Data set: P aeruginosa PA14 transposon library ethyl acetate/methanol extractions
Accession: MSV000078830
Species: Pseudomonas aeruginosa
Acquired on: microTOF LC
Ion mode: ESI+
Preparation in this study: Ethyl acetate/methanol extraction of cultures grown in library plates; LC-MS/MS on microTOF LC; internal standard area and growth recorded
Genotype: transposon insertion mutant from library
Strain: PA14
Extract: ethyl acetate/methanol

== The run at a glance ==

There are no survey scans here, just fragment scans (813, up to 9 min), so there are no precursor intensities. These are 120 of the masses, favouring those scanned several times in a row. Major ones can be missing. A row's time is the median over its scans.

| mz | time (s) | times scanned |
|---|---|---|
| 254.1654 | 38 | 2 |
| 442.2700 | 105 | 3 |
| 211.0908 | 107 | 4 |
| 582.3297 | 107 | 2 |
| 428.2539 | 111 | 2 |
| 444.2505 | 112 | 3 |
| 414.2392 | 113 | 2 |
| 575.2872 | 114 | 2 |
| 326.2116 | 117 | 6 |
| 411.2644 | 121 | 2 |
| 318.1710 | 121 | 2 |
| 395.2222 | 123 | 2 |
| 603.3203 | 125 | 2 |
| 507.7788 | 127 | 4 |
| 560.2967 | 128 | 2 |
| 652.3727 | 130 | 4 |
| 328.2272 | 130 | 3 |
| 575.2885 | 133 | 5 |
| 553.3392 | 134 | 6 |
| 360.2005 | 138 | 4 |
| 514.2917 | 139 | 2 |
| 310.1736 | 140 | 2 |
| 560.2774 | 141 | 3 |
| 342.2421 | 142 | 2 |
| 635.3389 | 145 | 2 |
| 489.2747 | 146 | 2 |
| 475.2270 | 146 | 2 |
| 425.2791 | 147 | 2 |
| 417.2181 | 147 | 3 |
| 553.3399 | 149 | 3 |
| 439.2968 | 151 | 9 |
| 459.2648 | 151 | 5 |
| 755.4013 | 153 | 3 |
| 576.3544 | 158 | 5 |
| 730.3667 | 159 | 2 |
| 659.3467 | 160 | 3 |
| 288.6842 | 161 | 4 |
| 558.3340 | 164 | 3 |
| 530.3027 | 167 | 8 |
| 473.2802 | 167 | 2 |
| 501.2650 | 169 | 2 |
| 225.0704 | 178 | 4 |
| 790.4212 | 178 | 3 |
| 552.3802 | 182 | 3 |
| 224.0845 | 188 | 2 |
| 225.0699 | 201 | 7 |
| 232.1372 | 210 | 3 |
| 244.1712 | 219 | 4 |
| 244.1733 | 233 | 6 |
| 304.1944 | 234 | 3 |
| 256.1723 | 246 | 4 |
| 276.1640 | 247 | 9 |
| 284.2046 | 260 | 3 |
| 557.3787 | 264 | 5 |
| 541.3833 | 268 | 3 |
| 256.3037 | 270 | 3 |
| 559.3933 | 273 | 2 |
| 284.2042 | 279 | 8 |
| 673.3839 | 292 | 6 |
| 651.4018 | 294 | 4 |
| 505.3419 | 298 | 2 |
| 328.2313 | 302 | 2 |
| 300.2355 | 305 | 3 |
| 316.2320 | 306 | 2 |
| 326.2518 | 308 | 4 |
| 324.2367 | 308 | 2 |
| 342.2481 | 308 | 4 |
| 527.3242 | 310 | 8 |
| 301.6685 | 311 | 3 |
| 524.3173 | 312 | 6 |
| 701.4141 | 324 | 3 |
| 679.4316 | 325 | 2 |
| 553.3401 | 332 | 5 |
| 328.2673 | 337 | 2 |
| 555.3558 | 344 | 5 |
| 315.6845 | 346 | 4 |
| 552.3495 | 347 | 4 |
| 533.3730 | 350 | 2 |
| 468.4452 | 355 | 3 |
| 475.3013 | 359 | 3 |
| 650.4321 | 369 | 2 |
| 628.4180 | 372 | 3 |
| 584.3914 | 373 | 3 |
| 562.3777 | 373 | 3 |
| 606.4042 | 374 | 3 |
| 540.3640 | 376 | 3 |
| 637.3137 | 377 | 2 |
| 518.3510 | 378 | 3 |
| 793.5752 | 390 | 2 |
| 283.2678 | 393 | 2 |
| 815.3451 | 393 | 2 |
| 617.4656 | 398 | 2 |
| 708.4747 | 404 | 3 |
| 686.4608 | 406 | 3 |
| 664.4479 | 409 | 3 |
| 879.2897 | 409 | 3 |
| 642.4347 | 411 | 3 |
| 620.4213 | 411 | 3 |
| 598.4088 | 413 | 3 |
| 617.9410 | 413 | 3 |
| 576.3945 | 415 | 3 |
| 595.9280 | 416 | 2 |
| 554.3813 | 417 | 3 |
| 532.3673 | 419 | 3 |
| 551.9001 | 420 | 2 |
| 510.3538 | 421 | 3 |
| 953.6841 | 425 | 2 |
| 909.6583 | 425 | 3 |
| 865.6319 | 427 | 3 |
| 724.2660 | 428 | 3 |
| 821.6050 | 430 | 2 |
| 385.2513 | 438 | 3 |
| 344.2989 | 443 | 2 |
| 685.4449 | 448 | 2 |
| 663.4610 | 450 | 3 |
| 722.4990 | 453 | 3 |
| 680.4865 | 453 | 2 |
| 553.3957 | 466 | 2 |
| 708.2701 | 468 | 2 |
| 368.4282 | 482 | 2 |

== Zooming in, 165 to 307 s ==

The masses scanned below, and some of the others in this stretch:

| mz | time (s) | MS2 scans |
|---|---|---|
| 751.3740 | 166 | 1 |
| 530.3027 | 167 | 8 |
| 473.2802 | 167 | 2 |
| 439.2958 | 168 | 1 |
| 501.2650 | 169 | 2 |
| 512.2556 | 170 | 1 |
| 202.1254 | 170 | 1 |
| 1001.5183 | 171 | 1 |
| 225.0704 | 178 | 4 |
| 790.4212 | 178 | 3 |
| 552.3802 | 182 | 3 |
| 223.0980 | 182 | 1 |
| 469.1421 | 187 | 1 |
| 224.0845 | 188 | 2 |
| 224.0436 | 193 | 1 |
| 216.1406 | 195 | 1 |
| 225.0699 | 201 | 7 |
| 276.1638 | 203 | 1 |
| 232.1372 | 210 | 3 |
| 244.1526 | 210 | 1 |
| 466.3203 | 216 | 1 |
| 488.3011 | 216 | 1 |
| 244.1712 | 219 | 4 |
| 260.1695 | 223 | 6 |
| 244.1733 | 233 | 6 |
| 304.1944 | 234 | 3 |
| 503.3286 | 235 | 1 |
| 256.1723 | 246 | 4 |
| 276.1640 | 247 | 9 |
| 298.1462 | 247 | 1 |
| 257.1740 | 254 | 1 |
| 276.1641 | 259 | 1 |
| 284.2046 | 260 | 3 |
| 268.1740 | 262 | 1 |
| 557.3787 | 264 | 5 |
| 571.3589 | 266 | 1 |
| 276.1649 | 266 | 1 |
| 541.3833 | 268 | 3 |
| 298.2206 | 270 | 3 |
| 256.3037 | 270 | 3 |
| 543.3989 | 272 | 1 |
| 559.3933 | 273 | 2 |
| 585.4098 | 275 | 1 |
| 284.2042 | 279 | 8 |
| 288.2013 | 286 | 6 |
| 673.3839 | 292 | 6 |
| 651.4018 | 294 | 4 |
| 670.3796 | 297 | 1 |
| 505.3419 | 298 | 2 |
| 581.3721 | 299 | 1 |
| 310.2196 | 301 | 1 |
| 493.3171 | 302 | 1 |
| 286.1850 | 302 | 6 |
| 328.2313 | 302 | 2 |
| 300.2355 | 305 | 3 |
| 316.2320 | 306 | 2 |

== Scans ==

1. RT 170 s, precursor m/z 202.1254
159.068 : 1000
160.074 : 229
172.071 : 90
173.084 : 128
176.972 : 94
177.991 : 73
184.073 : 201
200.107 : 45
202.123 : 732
C13H16NO+; most likely C13H15NO as [M+H]+. No structure assigned.
Ranked candidates for C13H15NO [M+H]+:
  2-butyl-1H-quinolin-4-one, CCCCc1cc(=O)c2ccccc2[nH]1: 0.08
  2-(2-methylpropyl)-1H-quinolin-4-one, CC(C)Cc1cc(=O)c2ccccc2[nH]1: 0.04
  none of these: 0.88

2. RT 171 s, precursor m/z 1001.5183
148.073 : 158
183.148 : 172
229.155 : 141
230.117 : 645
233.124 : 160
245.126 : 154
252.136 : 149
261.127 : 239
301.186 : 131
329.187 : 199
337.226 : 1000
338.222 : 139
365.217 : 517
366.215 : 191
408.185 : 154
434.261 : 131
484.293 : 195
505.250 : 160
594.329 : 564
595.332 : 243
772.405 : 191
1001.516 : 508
Tentatively CCC(C)C(NC(=O)C1CCCN1C(=O)CNC(=O)C1CCCN1C(=O)C(Cc1ccccc1)NC(=O)C1CCCN1C(=O)C(N)Cc1ccc(O)cc1)C(=O)N1CCCC1C(=O)NC(CC(N)=O)C(=O)O or a related isomer (C50H68N10O12, [M+H]+).
Peak formulas, by exact mass:
  148.073 C4H10N3O3+
  229.155 C11H21N2O3+
  1001.516 C50H69N10O12+ precursor
Ranked candidates for C50H68N10O12 [M+H]+:
  CCC(C)C(NC(=O)C1CCCN1C(=O)CNC(=O)C1CCCN1C(=O)C(Cc1ccccc1)NC(=O)C1CCCN1C(=O)C(N)Cc1ccc(O)cc1)C(=O)N1CCCC1C(=O)NC(CC(N)=O)C(=O)O: 0.30
  none of these: 0.70

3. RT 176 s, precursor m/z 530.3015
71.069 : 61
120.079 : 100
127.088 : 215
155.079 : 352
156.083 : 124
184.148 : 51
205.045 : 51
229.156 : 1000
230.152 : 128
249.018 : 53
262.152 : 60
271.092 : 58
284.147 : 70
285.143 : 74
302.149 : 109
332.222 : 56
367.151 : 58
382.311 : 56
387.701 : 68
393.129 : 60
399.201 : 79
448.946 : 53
Tentatively CCC(C)C(NC(=O)C1CCCN1C(=O)CNC(=O)C1CCCN1C(=O)C(N)Cc1ccccc1)C(=O)O or a related isomer (C27H39N5O6, [M+H]+). Class: Polypeptides. This scan alone may not settle the call.
Peak formulas, by exact mass:
  120.079 C8H10N+
  127.088 C6H11N2O+
  205.045 C6H9N2O6+
  229.156 C11H21N2O3+
  271.092 C11H15N2O6+
  284.147 C14H22NO5+
  285.143 C13H21N2O5+
  332.222 C20H30NO3+ loss of C7H10N4O3
  367.151 C22H23O5+ loss of C5H17N5O
  399.201 C21H27N4O4+ loss of C6H13NO2
Ranked candidates for C27H39N5O6 [M+H]+:
  CCC(C)C(NC(=O)C1CCCN1C(=O)CNC(=O)C1CCCN1C(=O)C(N)Cc1ccccc1)C(=O)O: 0.29
  CC(C)CC(NC(=O)C1CCCN1C(=O)CNC(=O)C1CCCN1C(=O)C(N)Cc1ccccc1)C(=O)O (in silico): 0.07
  CCC(C)C(NC(=O)C1CCCN1C(=O)C(Cc1ccccc1)NC(=O)C1CCCN1C(=O)CN)C(=O)O: 0.03
  none of these: 0.61

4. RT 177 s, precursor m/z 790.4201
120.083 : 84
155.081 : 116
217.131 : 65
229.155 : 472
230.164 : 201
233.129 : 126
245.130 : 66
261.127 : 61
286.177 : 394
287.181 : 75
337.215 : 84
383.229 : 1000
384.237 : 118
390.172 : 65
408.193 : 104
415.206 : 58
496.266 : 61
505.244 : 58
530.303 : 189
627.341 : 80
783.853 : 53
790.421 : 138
Tentatively CCC(C)C(NC(=O)C1CCCN1C(=O)CNC(=O)C1CCCN1C(=O)C(Cc1ccccc1)NC(=O)C1CCCN1C(=O)C(N)Cc1ccc(O)cc1)C(=O)O or a related isomer (C41H55N7O9, [M+H]+).
Peak formulas, by exact mass:
  155.081 C7H11N2O2+
  217.131 C8H17N4O3+
  229.155 C11H21N2O3+
  230.164 C14H20N3+
  233.129 C13H17N2O2+
  790.421 C41H56N7O9+ precursor

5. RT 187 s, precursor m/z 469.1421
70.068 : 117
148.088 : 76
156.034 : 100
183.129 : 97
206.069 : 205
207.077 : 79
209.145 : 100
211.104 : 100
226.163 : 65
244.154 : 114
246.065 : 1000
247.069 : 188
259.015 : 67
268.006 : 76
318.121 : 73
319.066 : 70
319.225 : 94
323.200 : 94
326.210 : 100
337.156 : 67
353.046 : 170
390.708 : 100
[2M+Na]+ of C13H9N3O, probably phenazine-1-carboxamide, NC(=O)c1cccc2nc3ccccc3nc12. Another ion of the same compound would help confirm this.
Peak formulas, by exact mass:
  148.088 C8H10N3+

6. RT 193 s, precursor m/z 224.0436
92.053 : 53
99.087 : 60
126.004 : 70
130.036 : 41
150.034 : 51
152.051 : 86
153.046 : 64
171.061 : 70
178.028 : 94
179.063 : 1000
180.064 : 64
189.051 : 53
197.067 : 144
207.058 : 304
Likely calcium adduct ion: CaC9H14NOS+.

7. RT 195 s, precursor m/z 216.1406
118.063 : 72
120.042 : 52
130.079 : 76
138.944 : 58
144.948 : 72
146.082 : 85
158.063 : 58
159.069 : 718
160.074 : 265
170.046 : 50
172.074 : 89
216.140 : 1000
Tentatively Pseudane V, CCCCCc1cc(=O)c2ccccc2[nH]1 (C14H17NO, [M+H]+). Class: Quinolines and derivatives.
Peak formulas, by exact mass:
  172.074 C11H10NO+ loss of C3H8
  216.140 C14H18NO+ precursor
Ranked candidates for C14H17NO [M+H]+:
  Pseudane V, CCCCCc1cc(=O)c2ccccc2[nH]1: 0.52
  2-isopentylquinoline-4-one, CC(C)CCc1cc(=O)c2ccccc2[nH]1: 0.10
  none of these: 0.38

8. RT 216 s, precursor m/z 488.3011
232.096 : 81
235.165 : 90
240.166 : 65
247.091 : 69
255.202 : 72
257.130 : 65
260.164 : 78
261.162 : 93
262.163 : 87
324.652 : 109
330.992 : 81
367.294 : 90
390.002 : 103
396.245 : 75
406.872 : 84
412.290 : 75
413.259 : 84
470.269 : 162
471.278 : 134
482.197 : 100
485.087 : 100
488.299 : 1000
The ion is C26H43NNaO6+. This scan alone may not settle the call.

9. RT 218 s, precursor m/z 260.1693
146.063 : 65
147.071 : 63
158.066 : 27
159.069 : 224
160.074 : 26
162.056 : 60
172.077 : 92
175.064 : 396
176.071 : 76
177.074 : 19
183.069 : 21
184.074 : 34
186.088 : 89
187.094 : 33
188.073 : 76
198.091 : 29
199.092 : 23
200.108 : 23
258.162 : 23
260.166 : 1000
Likely calcium adduct ion: CaC15H26N+.

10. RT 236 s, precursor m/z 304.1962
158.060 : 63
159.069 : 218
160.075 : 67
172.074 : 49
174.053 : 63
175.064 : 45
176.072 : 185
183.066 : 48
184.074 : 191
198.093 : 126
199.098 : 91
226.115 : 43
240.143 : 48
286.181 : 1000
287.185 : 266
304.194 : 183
Ion formula probably C18H26NO3+.
Peak formulas, by exact mass:
  158.060 C10H8NO+ loss of C8H18O2
  172.074 C11H10NO+ loss of C7H16O2
  174.053 C10H8NO2+ loss of C8H18O
  176.072 C10H10NO2+ loss of C8H16O
  286.181 C18H24NO2+ loss of H2O
  304.194 C18H26NO3+ precursor

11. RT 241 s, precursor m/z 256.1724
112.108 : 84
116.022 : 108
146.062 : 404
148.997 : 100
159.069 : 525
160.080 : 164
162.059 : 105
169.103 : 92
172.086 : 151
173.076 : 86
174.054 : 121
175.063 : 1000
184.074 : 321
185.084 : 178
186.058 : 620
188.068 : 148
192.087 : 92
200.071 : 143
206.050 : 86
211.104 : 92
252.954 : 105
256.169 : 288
Likely calcium adduct ion: CaC11H26N3O+.

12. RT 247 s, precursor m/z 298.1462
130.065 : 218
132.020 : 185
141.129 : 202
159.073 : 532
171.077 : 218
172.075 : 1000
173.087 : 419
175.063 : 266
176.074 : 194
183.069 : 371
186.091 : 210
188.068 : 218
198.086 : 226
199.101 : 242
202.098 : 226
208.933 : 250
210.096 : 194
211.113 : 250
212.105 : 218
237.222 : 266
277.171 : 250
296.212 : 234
Ion formula probably C18H20NO3+. This scan alone may not settle the call.

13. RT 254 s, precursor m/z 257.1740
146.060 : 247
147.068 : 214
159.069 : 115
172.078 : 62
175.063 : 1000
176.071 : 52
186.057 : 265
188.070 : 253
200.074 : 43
Ion formula probably C17H22NO+. The selected precursor is its M+1 isotope peak.

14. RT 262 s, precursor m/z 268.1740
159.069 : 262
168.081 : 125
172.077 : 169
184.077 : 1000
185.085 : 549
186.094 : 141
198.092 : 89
C18H22NO+; most likely C18H21NO as [M+H]+. No structure assigned.
Peak formulas, by exact mass:
  168.081 C12H10N+ loss of C6H12O
  172.077 C11H10NO+ loss of C7H12
  184.077 C12H10NO+ loss of C6H12
  198.092 C13H12NO+ loss of C5H10
Ranked candidates for C18H21NO [M+H]+:
  2-nona-3,6-dienyl-1H-quinolin-4-one, CCC=CCC=CCCc1cc(=O)c2ccccc2[nH]1: 0.12
  CCCC(C)=C1CC1c1[nH]c2ccccc2c(=O)c1C: 0.08
  CCCCC=C1CC1c1[nH]c2ccccc2c(=O)c1C: 0.06
  none of these: 0.74

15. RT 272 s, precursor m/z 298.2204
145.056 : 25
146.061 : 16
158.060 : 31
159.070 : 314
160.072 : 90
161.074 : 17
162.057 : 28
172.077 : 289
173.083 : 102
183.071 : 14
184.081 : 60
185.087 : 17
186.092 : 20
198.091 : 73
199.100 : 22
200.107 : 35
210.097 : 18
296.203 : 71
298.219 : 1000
Ion formula probably C20H28NO+. This scan alone may not settle the call.

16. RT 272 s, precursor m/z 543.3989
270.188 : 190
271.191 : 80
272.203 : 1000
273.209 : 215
Ion formula probably C36H51N2O2+.
Peak formulas, by exact mass:
  270.188 C18H24NO+
  272.203 C18H26NO+

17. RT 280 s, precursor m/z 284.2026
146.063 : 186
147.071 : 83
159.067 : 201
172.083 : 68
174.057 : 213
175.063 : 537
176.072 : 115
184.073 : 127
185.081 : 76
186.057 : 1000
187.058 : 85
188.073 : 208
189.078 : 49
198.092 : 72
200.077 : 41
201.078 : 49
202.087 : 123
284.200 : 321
Ion formula probably C19H26NO+. This scan alone may not settle the call. Much of the strong signal is not assigned to this ion.

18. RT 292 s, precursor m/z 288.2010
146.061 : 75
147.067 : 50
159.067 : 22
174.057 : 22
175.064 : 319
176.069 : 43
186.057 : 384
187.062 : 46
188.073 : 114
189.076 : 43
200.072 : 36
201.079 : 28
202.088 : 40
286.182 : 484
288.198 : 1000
Likely calcium adduct ion: CaC17H30N+.

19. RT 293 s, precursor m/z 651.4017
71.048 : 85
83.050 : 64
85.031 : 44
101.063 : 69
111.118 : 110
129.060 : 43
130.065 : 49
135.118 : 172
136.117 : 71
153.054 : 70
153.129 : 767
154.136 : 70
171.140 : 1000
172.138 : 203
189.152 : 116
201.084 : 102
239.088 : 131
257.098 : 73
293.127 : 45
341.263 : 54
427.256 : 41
C32H59O13+; most likely C32H58O13 as [M+H]+. No structure assigned. Much of the strong signal is not assigned to this ion.

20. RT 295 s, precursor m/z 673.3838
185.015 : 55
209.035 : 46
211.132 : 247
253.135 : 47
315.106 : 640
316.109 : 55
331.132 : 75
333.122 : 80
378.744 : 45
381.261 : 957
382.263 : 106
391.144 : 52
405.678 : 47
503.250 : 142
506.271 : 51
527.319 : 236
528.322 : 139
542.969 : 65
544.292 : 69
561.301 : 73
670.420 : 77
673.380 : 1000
Appears at about the same time as scan 19, and together they fit one molecule, C32H58O13, as [M+H]+ there and [M+Na]+ here. Tentatively Rha-Rha-C10-C10, CCCCCCCC(CC(=O)O)OC(=O)CC(CCCCCCC)OC1OC(C)C(O)C(O)C1OC1OC(C)C(O)C(O)C1O or a related isomer (C32H58O13, [M+Na]+). Class: Fatty Acyls.
Peak formulas, by exact mass:
  391.144 C13H27O13+
  527.319 C26H48NaO9+ loss of C6H10O4
  673.380 C32H58NaO13+ precursor

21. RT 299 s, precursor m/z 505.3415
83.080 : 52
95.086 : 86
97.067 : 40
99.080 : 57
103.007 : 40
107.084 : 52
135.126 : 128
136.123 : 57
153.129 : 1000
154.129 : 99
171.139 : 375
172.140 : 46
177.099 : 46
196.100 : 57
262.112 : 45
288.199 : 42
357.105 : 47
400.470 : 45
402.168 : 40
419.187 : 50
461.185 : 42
Tentatively Rha-C10-C10, CCCCCCCC(CC(=O)O)OC(=O)CC(CCCCCCC)OC1OC(C)C(O)C(O)C1O or a related isomer (C26H48O9, [M+H]+).
Peak formulas, by exact mass:
  95.086 C7H11+
  97.067 C6H9O+
  99.080 C6H11O+
  107.084 C8H11+
  153.129 C10H17O+
  171.139 C10H19O2+
Ranked candidates for C26H48O9 [M+H]+:
  Rha-C10-C10, CCCCCCCC(CC(=O)O)OC(=O)CC(CCCCCCC)OC1OC(C)C(O)C(O)C1O: 0.32
  CCCCCCCCCCCC(CC(=O)OC(CCC)CC(=O)O)OC1OC(C)C(O)C(O)C1O: 0.05
  CCCCCCCCCCCC(CC(=O)O)OC(=O)CC(CCC)OC1OC(C)C(O)C(O)C1O: 0.04
  none of these: 0.59

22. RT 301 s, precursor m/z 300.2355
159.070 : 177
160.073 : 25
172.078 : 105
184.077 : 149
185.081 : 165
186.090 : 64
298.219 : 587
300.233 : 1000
The ion is C20H30NO+.

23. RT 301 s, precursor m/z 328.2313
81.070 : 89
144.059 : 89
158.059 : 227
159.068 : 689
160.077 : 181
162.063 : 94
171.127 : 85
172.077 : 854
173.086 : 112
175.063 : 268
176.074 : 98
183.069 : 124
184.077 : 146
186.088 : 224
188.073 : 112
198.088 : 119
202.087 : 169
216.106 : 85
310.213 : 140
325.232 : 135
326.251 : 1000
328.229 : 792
C21H30NO2+; most likely C21H29NO2 as [M+H]+. No structure assigned. Class: Quinolines and derivatives.
Peak formulas, by exact mass:
  81.070 C6H9+
  158.059 C10H8NO+ loss of C11H22O
  160.077 C10H10NO+ loss of C11H20O
  172.077 C11H10NO+ loss of C10H20O
  184.077 C12H10NO+ loss of C9H20O
  202.087 C12H12NO2+ loss of C9H18
  328.229 C21H30NO2+ precursor
Ranked candidates for C21H29NO2 [M+H]+:
  CCCCCCC=CCCCCc1cc(O)c2ccccc2[n+]1[O-] (in silico): 0.12
  none of these: 0.88

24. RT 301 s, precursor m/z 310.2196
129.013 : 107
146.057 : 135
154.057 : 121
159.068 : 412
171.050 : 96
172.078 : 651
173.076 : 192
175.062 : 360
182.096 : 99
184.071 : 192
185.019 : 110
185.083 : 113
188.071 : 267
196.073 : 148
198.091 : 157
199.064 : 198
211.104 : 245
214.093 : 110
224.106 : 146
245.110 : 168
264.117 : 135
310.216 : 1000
Ion formula probably C21H28NO+. This scan alone may not settle the call. Much of the strong signal is not assigned to this ion.

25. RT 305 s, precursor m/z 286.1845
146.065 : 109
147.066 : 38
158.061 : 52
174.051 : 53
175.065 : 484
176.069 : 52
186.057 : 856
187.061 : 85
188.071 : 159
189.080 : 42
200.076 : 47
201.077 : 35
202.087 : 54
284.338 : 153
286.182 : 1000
Likely calcium adduct ion: CaC15H29NNa+.

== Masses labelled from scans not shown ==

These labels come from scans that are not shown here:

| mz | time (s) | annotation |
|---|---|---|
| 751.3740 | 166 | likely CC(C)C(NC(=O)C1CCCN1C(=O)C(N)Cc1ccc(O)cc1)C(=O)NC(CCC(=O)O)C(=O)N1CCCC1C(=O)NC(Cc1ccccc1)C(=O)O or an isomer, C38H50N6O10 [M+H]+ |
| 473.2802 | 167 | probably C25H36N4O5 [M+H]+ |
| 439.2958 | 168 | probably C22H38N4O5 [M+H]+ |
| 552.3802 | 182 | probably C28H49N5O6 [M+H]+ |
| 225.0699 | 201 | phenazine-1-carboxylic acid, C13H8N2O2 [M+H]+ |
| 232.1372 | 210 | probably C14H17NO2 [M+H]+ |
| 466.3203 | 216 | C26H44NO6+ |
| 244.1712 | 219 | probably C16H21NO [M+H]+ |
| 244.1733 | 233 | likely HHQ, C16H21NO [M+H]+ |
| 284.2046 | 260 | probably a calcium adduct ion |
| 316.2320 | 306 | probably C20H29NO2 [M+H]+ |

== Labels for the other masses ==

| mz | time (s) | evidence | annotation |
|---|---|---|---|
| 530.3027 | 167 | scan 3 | tentatively CCC(C)C(NC(=O)C1CCCN1C(=O)CNC(=O)C1CCCN1C(=O)C(N)Cc1ccccc1)C(=O)O or an isomer, C27H39N5O6 [M+H]+ |
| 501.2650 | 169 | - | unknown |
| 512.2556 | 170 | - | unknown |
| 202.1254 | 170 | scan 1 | probably C13H15NO [M+H]+ |
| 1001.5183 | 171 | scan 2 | tentatively CCC(C)C(NC(=O)C1CCCN1C(=O)CNC(=O)C1CCCN1C(=O)C(Cc1ccccc1)NC(=O)C1CCCN1C(=O)C(N)Cc1ccc(O)cc1)C(=O)N1CCCC1C(=O)NC(CC(N)=O)C(=O)O or an isomer, C50H68N10O12 [M+H]+ |
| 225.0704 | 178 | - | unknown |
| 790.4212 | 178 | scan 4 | tentatively CCC(C)C(NC(=O)C1CCCN1C(=O)CNC(=O)C1CCCN1C(=O)C(Cc1ccccc1)NC(=O)C1CCCN1C(=O)C(N)Cc1ccc(O)cc1)C(=O)O or an isomer, C41H55N7O9 [M+H]+ |
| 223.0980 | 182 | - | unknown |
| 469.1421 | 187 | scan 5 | likely phenazine-1-carboxamide, C13H9N3O [2M+Na]+ |
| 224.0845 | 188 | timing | probably [M+H]+ of the molecule that gives 469.1421 (likely phenazine-1-carboxamide) |
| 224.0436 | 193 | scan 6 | probably a calcium adduct ion |
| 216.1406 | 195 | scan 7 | tentatively Pseudane V, C14H17NO [M+H]+ |
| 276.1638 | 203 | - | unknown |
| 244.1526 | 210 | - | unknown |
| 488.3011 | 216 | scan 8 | probably C26H43NNaO6+ |
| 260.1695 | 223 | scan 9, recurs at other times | probably a calcium adduct ion (perhaps background, or a peak's tail) |
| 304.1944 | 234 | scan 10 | tentatively C18H26NO3+ |
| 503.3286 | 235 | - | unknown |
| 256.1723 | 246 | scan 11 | probably a calcium adduct ion |
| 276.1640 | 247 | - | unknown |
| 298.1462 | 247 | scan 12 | tentatively C18H20NO3+ |
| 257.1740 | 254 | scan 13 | perhaps an isotope peak of C17H22NO+ |
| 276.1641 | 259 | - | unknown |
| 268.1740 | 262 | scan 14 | probably C18H21NO [M+H]+ |
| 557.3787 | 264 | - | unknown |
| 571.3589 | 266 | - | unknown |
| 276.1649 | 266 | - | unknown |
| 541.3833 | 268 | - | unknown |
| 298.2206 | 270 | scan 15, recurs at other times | tentatively C20H28NO+ (perhaps background, or a peak's tail) |
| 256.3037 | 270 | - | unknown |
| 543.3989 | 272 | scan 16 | tentatively C36H51N2O2+ |
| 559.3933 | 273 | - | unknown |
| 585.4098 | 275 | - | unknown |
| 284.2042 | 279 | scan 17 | tentatively C19H26NO+ (the spectrum may be mixed) |
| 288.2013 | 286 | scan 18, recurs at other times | probably a calcium adduct ion (perhaps background, or a peak's tail) |
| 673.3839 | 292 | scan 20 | tentatively Rha-Rha-C10-C10 or an isomer, C32H58O13 [M+Na]+ |
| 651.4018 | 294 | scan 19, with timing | probably [M+H]+ of the molecule that gives 673.3839 (tentatively Rha-Rha-C10-C10 or an isomer) |
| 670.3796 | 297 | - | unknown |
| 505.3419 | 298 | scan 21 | tentatively Rha-C10-C10 or an isomer, C26H48O9 [M+H]+ |
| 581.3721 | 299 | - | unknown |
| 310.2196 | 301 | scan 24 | tentatively C21H28NO+ (the spectrum may be mixed) |
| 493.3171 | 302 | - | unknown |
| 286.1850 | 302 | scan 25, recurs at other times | probably a calcium adduct ion (perhaps background, or a peak's tail) |
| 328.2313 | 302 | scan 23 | probably C21H29NO2 [M+H]+ |
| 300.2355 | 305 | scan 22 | probably C20H30NO+ |

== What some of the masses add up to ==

- At 187 s, 2 masses probably come from one molecule, likely phenazine-1-carboxamide (C13H9N3O): 469.1421 [2M+Na]+ and 224.0845 [M+H]+.
- At 292 s, 2 masses probably come from one molecule, tentatively Rha-Rha-C10-C10 or an isomer (C32H58O13): 673.3839 [M+Na]+ and 651.4018 [M+H]+.